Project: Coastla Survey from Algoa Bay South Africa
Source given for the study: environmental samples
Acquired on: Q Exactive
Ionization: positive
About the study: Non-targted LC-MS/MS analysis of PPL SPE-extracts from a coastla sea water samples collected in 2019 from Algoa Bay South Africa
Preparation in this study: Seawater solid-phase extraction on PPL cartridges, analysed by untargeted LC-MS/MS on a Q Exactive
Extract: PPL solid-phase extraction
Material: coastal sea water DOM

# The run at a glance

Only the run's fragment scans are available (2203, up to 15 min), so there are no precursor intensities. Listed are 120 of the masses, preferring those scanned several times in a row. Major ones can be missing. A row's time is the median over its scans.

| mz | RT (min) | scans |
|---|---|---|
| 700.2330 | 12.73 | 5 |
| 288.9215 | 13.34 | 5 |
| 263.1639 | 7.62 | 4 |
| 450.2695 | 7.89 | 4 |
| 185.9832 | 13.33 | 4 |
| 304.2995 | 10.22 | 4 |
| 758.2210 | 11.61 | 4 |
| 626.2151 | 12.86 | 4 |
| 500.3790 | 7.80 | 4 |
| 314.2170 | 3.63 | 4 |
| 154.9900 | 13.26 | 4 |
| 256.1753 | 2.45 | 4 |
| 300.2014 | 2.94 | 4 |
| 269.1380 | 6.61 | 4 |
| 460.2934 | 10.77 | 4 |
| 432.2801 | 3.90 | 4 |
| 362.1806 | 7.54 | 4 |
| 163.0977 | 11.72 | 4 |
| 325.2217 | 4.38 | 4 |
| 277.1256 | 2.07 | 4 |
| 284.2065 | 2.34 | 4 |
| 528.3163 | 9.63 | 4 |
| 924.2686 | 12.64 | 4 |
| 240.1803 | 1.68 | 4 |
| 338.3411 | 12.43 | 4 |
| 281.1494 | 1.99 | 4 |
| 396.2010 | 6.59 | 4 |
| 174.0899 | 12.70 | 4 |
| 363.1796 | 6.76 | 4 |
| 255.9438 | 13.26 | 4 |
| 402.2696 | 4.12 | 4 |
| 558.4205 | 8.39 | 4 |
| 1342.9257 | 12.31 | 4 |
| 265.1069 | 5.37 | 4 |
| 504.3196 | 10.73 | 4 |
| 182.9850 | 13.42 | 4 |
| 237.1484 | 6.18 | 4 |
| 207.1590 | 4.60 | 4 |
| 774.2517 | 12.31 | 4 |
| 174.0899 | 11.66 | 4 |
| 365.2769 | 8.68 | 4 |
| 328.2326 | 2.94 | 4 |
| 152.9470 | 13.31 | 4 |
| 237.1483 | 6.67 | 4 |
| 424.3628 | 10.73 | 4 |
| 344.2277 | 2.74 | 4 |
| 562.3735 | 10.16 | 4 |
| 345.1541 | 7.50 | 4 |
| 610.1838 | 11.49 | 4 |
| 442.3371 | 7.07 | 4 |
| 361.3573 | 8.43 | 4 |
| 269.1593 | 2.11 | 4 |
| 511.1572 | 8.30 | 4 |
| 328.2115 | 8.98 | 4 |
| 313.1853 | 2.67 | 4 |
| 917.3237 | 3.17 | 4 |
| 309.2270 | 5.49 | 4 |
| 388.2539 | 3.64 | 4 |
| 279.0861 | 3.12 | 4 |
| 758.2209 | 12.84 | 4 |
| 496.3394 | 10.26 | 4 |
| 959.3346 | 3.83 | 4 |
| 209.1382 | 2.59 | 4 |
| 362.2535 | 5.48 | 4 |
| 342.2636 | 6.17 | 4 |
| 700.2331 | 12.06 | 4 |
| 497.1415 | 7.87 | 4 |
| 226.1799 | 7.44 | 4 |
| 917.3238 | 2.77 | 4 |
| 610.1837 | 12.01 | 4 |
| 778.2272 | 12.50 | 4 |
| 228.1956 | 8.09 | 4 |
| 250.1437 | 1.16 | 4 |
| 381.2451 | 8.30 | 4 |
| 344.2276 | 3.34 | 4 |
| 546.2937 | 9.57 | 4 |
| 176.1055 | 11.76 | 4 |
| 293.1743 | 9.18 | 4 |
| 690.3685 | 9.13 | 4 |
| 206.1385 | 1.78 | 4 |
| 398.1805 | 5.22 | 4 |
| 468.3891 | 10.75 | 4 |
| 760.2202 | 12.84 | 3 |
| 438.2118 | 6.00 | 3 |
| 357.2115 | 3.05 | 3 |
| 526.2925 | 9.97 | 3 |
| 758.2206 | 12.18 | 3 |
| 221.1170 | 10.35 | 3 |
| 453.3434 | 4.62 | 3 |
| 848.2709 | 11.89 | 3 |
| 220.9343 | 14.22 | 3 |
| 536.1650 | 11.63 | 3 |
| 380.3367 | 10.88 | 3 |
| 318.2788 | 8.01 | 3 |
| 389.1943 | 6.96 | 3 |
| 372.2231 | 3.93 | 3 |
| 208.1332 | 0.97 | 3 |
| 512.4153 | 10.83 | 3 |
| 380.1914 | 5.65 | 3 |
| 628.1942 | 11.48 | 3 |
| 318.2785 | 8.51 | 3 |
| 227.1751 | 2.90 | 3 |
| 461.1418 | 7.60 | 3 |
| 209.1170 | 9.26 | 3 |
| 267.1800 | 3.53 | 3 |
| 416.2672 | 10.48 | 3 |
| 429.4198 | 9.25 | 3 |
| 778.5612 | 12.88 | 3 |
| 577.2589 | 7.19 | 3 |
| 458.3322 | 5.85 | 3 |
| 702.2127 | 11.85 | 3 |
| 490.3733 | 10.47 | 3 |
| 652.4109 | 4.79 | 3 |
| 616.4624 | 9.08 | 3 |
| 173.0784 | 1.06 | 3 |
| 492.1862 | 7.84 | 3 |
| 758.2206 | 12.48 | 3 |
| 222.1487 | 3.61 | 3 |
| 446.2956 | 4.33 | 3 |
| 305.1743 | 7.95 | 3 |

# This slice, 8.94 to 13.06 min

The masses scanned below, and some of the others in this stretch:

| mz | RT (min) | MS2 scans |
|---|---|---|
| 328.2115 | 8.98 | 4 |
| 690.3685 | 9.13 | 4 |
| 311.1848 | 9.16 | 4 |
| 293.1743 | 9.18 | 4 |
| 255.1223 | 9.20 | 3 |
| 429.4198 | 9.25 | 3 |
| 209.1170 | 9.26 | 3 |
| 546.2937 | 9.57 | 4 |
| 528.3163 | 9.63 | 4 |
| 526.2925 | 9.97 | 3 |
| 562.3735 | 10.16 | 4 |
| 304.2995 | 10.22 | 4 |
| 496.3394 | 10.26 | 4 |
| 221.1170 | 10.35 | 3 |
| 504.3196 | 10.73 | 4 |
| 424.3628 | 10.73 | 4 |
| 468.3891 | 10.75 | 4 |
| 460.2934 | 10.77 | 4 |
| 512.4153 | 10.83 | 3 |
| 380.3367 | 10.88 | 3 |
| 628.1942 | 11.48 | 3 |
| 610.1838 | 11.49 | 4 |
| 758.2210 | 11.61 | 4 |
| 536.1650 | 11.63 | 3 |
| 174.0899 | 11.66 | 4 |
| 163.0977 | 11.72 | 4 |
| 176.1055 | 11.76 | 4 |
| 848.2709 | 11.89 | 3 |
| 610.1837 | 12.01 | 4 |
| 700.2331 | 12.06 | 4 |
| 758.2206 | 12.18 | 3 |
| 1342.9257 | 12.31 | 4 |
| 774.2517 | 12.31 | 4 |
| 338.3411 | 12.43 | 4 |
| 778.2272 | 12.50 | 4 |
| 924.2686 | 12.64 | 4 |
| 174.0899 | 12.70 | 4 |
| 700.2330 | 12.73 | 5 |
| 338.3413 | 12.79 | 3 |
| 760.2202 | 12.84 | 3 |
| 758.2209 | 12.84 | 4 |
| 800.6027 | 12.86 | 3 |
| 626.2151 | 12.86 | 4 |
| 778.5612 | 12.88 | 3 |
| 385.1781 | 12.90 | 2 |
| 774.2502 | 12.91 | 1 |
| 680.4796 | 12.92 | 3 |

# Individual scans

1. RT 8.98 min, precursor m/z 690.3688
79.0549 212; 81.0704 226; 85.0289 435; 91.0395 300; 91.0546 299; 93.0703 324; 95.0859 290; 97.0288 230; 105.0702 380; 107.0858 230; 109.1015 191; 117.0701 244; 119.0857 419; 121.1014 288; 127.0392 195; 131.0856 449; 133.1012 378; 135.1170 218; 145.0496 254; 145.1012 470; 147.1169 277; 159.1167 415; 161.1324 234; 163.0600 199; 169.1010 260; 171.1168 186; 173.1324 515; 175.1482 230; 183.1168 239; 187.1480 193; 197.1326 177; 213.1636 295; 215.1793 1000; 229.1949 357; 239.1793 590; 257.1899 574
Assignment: Ion formula probably C33H56NO14+.
Annotated peaks: m/z 79.0549 C6H7+; m/z 81.0704 C6H9+; m/z 85.0289 C4H5O2+; m/z 91.0395 C3H7O3+; m/z 91.0546 C7H7+; m/z 93.0703 C7H9+; m/z 95.0859 C7H11+; m/z 97.0288 C5H5O2+; m/z 105.0702 C8H9+; m/z 107.0858 C8H11+; m/z 109.1015 C8H13+; m/z 117.0701 C9H9+; m/z 119.0857 C9H11+; m/z 121.1014 C9H13+; m/z 127.0392 C6H7O3+; m/z 131.0856 C10H11+; m/z 133.1012 C10H13+; m/z 135.1170 C10H15+; m/z 145.0496 C6H9O4+; m/z 145.1012 C11H13+; m/z 147.1169 C11H15+; m/z 159.1167 C12H15+; m/z 161.1324 C12H17+; m/z 163.0600 C6H11O5+; m/z 169.1010 C13H13+; m/z 171.1168 C13H15+; m/z 173.1324 C13H17+; m/z 175.1482 C13H19+; m/z 183.1168 C14H15+; m/z 187.1480 C14H19+; m/z 197.1326 C15H17+; m/z 213.1636 C16H21+; m/z 215.1793 C16H23+; m/z 229.1949 C17H25+; m/z 239.1793 C18H23+; m/z 257.1899 C18H25O+

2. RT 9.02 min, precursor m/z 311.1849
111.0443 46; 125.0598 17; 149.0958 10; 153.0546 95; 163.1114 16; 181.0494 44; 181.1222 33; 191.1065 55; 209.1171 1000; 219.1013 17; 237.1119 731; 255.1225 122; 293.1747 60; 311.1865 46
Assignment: Ion formula probably C17H27O5+. Confidence 0.83.
Annotated peaks: m/z 111.0443 C6H7O2+; m/z 153.0546 C8H9O3+; m/z 181.0494 C9H9O4+; m/z 191.1065 C12H15O2+; m/z 209.1171 C12H17O3+; m/z 237.1119 C13H17O4+ (C4H10O lost); m/z 255.1225 C13H19O5+ (C4H8 lost); m/z 293.1747 C17H25O4+ (H2O lost); m/z 311.1865 precursor

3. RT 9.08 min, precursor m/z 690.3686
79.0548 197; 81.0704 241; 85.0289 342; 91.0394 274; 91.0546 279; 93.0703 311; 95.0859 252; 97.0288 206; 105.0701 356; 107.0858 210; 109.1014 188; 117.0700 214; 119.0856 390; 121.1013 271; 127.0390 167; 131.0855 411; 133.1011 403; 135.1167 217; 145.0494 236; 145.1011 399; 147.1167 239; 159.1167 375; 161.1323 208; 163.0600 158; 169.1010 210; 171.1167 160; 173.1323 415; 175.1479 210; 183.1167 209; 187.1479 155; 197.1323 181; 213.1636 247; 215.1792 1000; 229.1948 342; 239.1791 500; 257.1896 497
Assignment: Ion formula probably C33H56NO14+.
Annotated peaks: m/z 79.0548 C6H7+; m/z 81.0704 C6H9+; m/z 85.0289 C4H5O2+; m/z 91.0394 C3H7O3+; m/z 91.0546 C7H7+; m/z 93.0703 C7H9+; m/z 95.0859 C7H11+; m/z 97.0288 C5H5O2+; m/z 105.0701 C8H9+; m/z 107.0858 C8H11+; m/z 109.1014 C8H13+; m/z 117.0700 C9H9+; m/z 119.0856 C9H11+; m/z 121.1013 C9H13+; m/z 127.0390 C6H7O3+; m/z 131.0855 C10H11+; m/z 133.1011 C10H13+; m/z 135.1167 C10H15+; m/z 145.0494 C6H9O4+; m/z 145.1011 C11H13+; m/z 147.1167 C11H15+; m/z 159.1167 C12H15+; m/z 161.1323 C12H17+; m/z 163.0600 C6H11O5+; m/z 169.1010 C13H13+; m/z 171.1167 C13H15+; m/z 173.1323 C13H17+; m/z 175.1479 C13H19+; m/z 183.1167 C14H15+; m/z 187.1479 C14H19+; m/z 197.1323 C15H17+; m/z 213.1636 C16H21+; m/z 215.1792 C16H23+; m/z 229.1948 C17H25+; m/z 239.1791 C18H23+; m/z 257.1896 C18H25O+

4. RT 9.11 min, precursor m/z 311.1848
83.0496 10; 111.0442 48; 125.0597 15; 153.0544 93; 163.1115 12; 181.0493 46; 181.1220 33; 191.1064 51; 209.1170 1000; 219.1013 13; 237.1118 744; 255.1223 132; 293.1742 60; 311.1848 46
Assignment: Ion formula probably C17H27O5+. Confidence 0.83.
Annotated peaks: m/z 111.0442 C6H7O2+; m/z 153.0544 C8H9O3+; m/z 181.0493 C9H9O4+; m/z 191.1064 C12H15O2+; m/z 209.1170 C12H17O3+; m/z 237.1118 C13H17O4+ (C4H10O lost); m/z 311.1848 precursor

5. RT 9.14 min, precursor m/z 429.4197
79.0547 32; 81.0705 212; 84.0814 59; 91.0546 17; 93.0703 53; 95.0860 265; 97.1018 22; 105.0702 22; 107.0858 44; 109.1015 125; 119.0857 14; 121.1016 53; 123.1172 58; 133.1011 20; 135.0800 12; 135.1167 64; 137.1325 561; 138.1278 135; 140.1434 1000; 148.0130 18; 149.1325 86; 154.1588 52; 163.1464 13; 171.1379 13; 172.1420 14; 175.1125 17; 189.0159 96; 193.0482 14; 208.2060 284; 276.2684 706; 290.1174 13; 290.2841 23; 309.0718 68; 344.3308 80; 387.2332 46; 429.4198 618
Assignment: [M+H]+ of C29H52N2; a weak lead is CC(C)=CCNCCCCN(CC=C(C)C)CC1C(C)=CCC2C(C)(C)CCCC12C or something close to it. Confidence 0.50.
Annotated peaks: m/z 81.0705 C6H9+; m/z 84.0814 C5H10N+; m/z 93.0703 C7H9+; m/z 95.0860 C7H11+; m/z 107.0858 C8H11+; m/z 109.1015 C8H13+; m/z 121.1016 C9H13+; m/z 123.1172 C9H15+; m/z 135.1167 C10H15+; m/z 137.1325 C10H17+; m/z 138.1278 C9H16N+; m/z 140.1434 C9H18N+; m/z 149.1325 C11H17+; m/z 154.1588 C10H20N+; m/z 208.2060 C14H26N+; m/z 276.2684 C19H34N+; m/z 429.4198 precursor
Ranked candidates for C29H52N2 [M+H]+: CC(C)=CCNCCCCN(CC=C(C)C)CC1C(C)=CCC2C(C)(C)CCCC12C: 19%; CC(C)=CCCC(C)=CCCC(C)=CCNCCCCNCC=C(C)CCC=C(C)C (in silico): 10%; other: 71%

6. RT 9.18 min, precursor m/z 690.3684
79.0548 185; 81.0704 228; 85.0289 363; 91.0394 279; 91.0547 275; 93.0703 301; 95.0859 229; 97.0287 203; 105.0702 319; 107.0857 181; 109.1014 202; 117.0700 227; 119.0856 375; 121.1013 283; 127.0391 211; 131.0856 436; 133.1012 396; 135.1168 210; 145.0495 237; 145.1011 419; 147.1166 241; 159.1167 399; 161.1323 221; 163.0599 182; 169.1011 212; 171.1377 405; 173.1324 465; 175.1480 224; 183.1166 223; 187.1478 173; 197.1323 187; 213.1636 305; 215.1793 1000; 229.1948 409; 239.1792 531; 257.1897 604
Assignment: Ion formula probably C33H56NO14+.
Annotated peaks: m/z 79.0548 C6H7+; m/z 81.0704 C6H9+; m/z 85.0289 C4H5O2+; m/z 91.0394 C3H7O3+; m/z 91.0547 C7H7+; m/z 93.0703 C7H9+; m/z 95.0859 C7H11+; m/z 97.0287 C5H5O2+; m/z 105.0702 C8H9+; m/z 107.0857 C8H11+; m/z 109.1014 C8H13+; m/z 117.0700 C9H9+; m/z 119.0856 C9H11+; m/z 121.1013 C9H13+; m/z 127.0391 C6H7O3+; m/z 131.0856 C10H11+; m/z 133.1012 C10H13+; m/z 135.1168 C10H15+; m/z 145.0495 C6H9O4+; m/z 145.1011 C11H13+; m/z 147.1166 C11H15+; m/z 159.1167 C12H15+; m/z 161.1323 C12H17+; m/z 163.0599 C6H11O5+; m/z 169.1011 C13H13+; m/z 171.1377 C10H19O2+; m/z 173.1324 C13H17+; m/z 175.1480 C13H19+; m/z 183.1166 C14H15+; m/z 187.1478 C14H19+; m/z 197.1323 C15H17+; m/z 213.1636 C16H21+; m/z 215.1793 C16H23+; m/z 229.1948 C17H25+; m/z 239.1792 C18H23+; m/z 257.1897 C18H25O+

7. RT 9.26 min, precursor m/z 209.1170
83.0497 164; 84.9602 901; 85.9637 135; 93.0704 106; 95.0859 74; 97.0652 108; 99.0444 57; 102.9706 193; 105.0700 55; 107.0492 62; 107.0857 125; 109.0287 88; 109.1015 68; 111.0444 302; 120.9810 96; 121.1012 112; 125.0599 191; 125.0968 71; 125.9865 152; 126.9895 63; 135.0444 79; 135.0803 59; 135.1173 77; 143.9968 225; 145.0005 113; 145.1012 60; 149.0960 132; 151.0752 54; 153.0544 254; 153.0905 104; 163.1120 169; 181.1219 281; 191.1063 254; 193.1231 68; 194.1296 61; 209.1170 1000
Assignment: The ion is C12H17O3+. Confidence 0.99.
Annotated peaks: m/z 83.0497 C5H7O+; m/z 93.0704 C7H9+; m/z 95.0859 C7H11+; m/z 97.0652 C6H9O+; m/z 99.0444 C5H7O2+; m/z 105.0700 C8H9+; m/z 107.0492 C7H7O+; m/z 107.0857 C8H11+; m/z 109.0287 C6H5O2+; m/z 109.1015 C8H13+; m/z 111.0444 C6H7O2+ (C6H10O lost); m/z 121.1012 C9H13+ (C3H4O3 lost); m/z 125.0599 C7H9O2+ (C5H8O lost); m/z 125.0968 C8H13O+ (C4H4O2 lost); m/z 135.0444 C8H7O2+ (C4H10O lost); m/z 135.0803 C9H11O+ (C3H6O2 lost); m/z 135.1173 C10H15+ (C2H2O3 lost); m/z 145.1012 C11H13+ (CH2O2 + H2O lost); m/z 149.0960 C10H13O+ (C2H4O2 lost); m/z 151.0752 C9H11O2+ (C3H6O lost); m/z 153.0544 C8H9O3+ (C4H8 lost); m/z 153.0905 C9H13O2+ (C3H4O lost); m/z 163.1120 C11H15O+ (CH2O2 lost); m/z 181.1219 C11H17O2+ (CO lost); m/z 191.1063 C12H15O2+ (H2O lost); m/z 209.1170 precursor

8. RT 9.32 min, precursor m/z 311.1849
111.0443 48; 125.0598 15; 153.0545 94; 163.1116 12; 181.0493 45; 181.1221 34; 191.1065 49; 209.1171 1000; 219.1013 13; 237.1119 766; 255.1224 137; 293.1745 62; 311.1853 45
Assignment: C17H27O5+; most likely C17H26O5 as [M+H]+. No structure assigned. Confidence 0.83.
Annotated peaks: m/z 111.0443 C6H7O2+; m/z 153.0545 C8H9O3+; m/z 181.0493 C9H9O4+; m/z 191.1065 C12H15O2+; m/z 209.1171 C12H17O3+; m/z 237.1119 C13H17O4+ (C4H10O lost); m/z 255.1224 C13H19O5+ (C4H8 lost); m/z 293.1745 C17H25O4+ (H2O lost); m/z 311.1853 precursor

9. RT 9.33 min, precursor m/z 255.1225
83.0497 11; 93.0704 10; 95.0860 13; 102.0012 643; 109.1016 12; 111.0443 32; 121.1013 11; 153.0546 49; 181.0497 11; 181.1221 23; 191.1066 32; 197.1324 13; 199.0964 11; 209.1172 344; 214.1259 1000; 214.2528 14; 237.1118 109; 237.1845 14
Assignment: C13H19O5+; most likely C13H18O5 as [M+H]+. No structure assigned. Much of the strong signal is not assigned to this ion.

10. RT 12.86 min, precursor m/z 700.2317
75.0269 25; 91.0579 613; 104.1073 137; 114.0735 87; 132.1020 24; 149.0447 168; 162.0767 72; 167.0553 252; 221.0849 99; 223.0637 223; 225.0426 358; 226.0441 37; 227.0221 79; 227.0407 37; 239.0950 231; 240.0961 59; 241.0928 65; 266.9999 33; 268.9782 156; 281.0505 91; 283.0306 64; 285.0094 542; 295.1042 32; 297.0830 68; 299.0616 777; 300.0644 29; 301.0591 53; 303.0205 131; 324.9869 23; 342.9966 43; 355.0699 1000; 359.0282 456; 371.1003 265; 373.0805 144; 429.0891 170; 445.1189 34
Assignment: Likely siloxane background ion. Confidence 0.95.

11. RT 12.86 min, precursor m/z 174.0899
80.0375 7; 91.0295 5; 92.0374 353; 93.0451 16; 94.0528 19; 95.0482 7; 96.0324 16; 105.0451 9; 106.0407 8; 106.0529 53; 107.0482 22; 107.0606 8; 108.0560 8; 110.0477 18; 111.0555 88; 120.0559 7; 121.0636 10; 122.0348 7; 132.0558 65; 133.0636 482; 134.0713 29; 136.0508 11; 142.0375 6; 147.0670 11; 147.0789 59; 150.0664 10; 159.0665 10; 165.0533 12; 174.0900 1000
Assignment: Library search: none. Formula: undetermined. Losses from the precursor: HCN to 147.0789. Small ions: 134.0713 C7H8N3+, 132.0558 C7H6N3+.

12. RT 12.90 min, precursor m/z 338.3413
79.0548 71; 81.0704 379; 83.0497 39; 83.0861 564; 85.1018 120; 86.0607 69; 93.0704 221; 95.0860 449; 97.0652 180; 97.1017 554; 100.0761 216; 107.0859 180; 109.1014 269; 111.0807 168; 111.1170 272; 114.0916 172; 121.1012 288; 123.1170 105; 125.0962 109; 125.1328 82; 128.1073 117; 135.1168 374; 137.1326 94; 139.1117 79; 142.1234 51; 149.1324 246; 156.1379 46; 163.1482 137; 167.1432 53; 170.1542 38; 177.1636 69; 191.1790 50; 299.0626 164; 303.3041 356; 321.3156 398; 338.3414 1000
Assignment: C22H44NO+; most likely C22H43NO as [M+H]+. No structure assigned. Confidence 0.98.
Annotated peaks: m/z 79.0548 C6H7+; m/z 81.0704 C6H9+; m/z 83.0497 C5H7O+; m/z 83.0861 C6H11+; m/z 85.1018 C6H13+; m/z 86.0607 C4H8NO+; m/z 93.0704 C7H9+; m/z 95.0860 C7H11+; m/z 97.0652 C6H9O+; m/z 97.1017 C7H13+; m/z 100.0761 C5H10NO+; m/z 107.0859 C8H11+; m/z 109.1014 C8H13+; m/z 111.0807 C7H11O+; m/z 111.1170 C8H15+; m/z 114.0916 C6H12NO+; m/z 121.1012 C9H13+; m/z 123.1170 C9H15+; m/z 125.0962 C8H13O+; m/z 125.1328 C9H17+; m/z 128.1073 C7H14NO+; m/z 135.1168 C10H15+; m/z 137.1326 C10H17+; m/z 139.1117 C9H15O+; m/z 142.1234 C8H16NO+; m/z 149.1324 C11H17+; m/z 156.1379 C9H18NO+; m/z 163.1482 C12H19+; m/z 167.1432 C11H19O+; m/z 170.1542 C10H20NO+; m/z 177.1636 C13H21+; m/z 321.3156 C22H41O+ (NH3 lost); m/z 338.3414 precursor

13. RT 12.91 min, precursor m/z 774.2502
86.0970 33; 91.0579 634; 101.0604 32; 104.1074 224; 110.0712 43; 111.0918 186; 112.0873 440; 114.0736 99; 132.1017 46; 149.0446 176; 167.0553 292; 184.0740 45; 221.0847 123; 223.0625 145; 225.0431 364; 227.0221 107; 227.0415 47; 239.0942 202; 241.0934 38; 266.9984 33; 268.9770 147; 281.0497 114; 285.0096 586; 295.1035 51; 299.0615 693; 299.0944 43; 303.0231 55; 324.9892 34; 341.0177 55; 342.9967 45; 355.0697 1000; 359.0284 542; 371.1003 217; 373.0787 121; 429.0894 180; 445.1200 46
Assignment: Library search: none. Formula: undetermined. Small ions: 149.0446 C5H9O5+, 112.0873 C5H10N3+, 111.0918 C6H11N2+, 104.1074 C5H14NO+. Possible markers: 104.1074 (choline).

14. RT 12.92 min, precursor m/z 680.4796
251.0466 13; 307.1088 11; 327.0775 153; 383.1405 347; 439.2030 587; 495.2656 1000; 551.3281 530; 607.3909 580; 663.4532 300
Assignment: [M+NH4]+ of C42H63O4P, probably Tris(2,4-di-tert-butylphenyl)phosphate, CC(C)(C)c1ccc(OP(=O)(Oc2ccc(C(C)(C)C)cc2C(C)(C)C)Oc2ccc(C(C)(C)C)cc2C(C)(C)C)c(C(C)(C)C)c1. Confidence 0.84.
Annotated peaks: m/z 383.1405 C22H24O4P+; m/z 439.2030 C26H32O4P+; m/z 495.2656 C30H40O4P+; m/z 551.3281 C34H48O4P+; m/z 607.3909 C38H56O4P+ (C4H11N lost); m/z 663.4532 C42H64O4P+ (NH3 lost)
Ranked candidates for C42H63O4P [M+NH4]+: Tris(2,4-di-tert-butylphenyl)phosphate, CC(C)(C)c1ccc(OP(=O)(Oc2ccc(C(C)(C)C)cc2C(C)(C)C)Oc2ccc(C(C)(C)C)cc2C(C)(C)C)c(C(C)(C)C)c1: 84%; other: 16%

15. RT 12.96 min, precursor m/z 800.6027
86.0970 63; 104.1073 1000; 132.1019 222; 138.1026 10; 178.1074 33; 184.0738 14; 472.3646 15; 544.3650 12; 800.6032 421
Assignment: Ion formula probably C48H82NO8+.
Annotated peaks: m/z 86.0970 C5H12N+; m/z 104.1073 C5H14NO+; m/z 132.1019 C6H14NO2+; m/z 800.6032 precursor

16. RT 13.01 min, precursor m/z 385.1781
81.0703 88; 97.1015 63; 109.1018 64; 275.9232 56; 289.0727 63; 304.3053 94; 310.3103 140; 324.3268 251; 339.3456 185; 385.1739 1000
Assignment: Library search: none. Formula: undetermined. Small ions: 109.1018 C8H13+, 97.1015 C7H13+, 81.0703 C6H9+.

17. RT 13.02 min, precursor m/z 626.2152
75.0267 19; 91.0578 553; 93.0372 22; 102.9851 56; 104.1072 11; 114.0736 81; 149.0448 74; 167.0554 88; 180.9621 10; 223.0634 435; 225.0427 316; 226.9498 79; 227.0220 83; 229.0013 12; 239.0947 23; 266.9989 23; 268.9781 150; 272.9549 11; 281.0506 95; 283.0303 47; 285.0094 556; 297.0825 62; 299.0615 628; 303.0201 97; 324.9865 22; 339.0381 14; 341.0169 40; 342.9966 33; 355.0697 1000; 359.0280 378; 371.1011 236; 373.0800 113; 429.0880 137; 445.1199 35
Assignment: Likely siloxane background ion. Confidence 0.95.

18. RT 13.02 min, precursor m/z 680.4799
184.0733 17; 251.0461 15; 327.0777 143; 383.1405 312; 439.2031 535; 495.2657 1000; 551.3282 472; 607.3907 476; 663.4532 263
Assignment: [M+NH4]+ of C42H63O4P, probably Tris(2,4-di-tert-butylphenyl)phosphate, CC(C)(C)c1ccc(OP(=O)(Oc2ccc(C(C)(C)C)cc2C(C)(C)C)Oc2ccc(C(C)(C)C)cc2C(C)(C)C)c(C(C)(C)C)c1. Confidence 0.84. Class: Organic phosphoric acids and derivatives.
Annotated peaks: m/z 383.1405 C22H24O4P+; m/z 439.2031 C26H32O4P+; m/z 495.2657 C30H40O4P+; m/z 551.3282 C34H48O4P+; m/z 607.3907 C38H56O4P+ (C4H11N lost); m/z 663.4532 C42H64O4P+ (NH3 lost)
Ranked candidates for C42H63O4P [M+NH4]+: Tris(2,4-di-tert-butylphenyl)phosphate, CC(C)(C)c1ccc(OP(=O)(Oc2ccc(C(C)(C)C)cc2C(C)(C)C)Oc2ccc(C(C)(C)C)cc2C(C)(C)C)c(C(C)(C)C)c1: 84%; other: 16%

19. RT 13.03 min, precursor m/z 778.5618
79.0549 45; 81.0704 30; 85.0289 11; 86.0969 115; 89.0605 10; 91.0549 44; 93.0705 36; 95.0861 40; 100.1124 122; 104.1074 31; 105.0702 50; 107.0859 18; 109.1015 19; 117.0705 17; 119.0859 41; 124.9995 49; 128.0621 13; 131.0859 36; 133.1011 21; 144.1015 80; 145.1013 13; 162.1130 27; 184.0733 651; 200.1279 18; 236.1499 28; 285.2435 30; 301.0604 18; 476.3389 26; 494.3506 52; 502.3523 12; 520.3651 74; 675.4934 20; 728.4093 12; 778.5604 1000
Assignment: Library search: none. Formula: undetermined. Small ions: 131.0859 C10H11+, 119.0859 C9H11+, 105.0702 C8H9+, 100.1124 C6H14N+, 95.0861 C7H11+, 93.0705 C7H9+, 91.0549 C7H7+, 86.0969 C5H12N+, 79.0549 C6H7+.

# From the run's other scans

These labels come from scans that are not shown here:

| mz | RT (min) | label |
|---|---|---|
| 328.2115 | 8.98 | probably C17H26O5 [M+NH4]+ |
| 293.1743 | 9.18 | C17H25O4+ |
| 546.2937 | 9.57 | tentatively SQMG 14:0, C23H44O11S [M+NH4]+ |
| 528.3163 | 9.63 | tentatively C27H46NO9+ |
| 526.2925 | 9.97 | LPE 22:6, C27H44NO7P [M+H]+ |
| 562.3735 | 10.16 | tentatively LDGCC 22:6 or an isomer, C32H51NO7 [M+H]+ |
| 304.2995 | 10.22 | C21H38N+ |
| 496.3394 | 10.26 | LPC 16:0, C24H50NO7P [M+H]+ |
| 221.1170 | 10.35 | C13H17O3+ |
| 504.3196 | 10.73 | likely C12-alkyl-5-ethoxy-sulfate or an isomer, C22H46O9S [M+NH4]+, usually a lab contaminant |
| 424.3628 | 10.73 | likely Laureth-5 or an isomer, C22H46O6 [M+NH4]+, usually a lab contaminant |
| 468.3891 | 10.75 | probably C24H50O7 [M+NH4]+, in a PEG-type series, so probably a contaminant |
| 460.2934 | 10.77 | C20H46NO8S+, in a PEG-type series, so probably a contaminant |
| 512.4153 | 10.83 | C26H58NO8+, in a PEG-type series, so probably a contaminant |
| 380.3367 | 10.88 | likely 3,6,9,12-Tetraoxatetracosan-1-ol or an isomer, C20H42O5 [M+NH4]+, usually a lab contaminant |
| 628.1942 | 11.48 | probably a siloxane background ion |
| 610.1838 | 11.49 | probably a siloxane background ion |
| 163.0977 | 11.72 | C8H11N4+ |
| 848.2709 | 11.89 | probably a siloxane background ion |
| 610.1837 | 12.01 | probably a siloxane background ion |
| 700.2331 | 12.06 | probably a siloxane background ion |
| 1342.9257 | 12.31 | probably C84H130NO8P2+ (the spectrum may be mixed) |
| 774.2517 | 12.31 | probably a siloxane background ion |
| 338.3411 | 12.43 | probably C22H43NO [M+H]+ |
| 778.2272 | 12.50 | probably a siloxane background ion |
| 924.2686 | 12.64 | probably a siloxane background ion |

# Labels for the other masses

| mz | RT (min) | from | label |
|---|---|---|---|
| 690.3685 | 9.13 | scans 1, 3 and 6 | tentatively C33H56NO14+ |
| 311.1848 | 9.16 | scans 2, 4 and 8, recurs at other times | probably C17H26O5 [M+H]+ (perhaps background, or a peak's tail) |
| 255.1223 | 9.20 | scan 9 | probably C13H18O5 [M+H]+ (the spectrum may be mixed) |
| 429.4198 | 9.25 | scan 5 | tentatively CC(C)=CCNCCCCN(CC=C(C)C)CC1C(C)=CCC2C(C)(C)CCCC12C or an isomer, C29H52N2 [M+H]+ |
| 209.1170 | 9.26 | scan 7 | C12H17O3+ |
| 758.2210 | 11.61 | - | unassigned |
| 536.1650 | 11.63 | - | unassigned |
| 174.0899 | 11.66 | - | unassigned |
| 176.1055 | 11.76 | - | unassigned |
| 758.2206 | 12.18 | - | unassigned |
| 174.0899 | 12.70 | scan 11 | unassigned |
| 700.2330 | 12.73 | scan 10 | probably a siloxane background ion |
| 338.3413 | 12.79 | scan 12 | probably C22H43NO [M+H]+ |
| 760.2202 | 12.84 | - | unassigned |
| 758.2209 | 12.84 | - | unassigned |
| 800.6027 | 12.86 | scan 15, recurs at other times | tentatively C48H82NO8+ (perhaps background, or a peak's tail) |
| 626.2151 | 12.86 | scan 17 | probably a siloxane background ion |
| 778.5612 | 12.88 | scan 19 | unassigned |
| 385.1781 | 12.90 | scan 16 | unassigned |
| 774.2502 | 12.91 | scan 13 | unassigned |
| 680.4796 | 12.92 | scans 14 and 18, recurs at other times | likely Tris(2,4-di-tert-butylphenyl)phosphate, C42H63O4P [M+NH4]+, usually a lab contaminant (perhaps background, or a peak's tail) |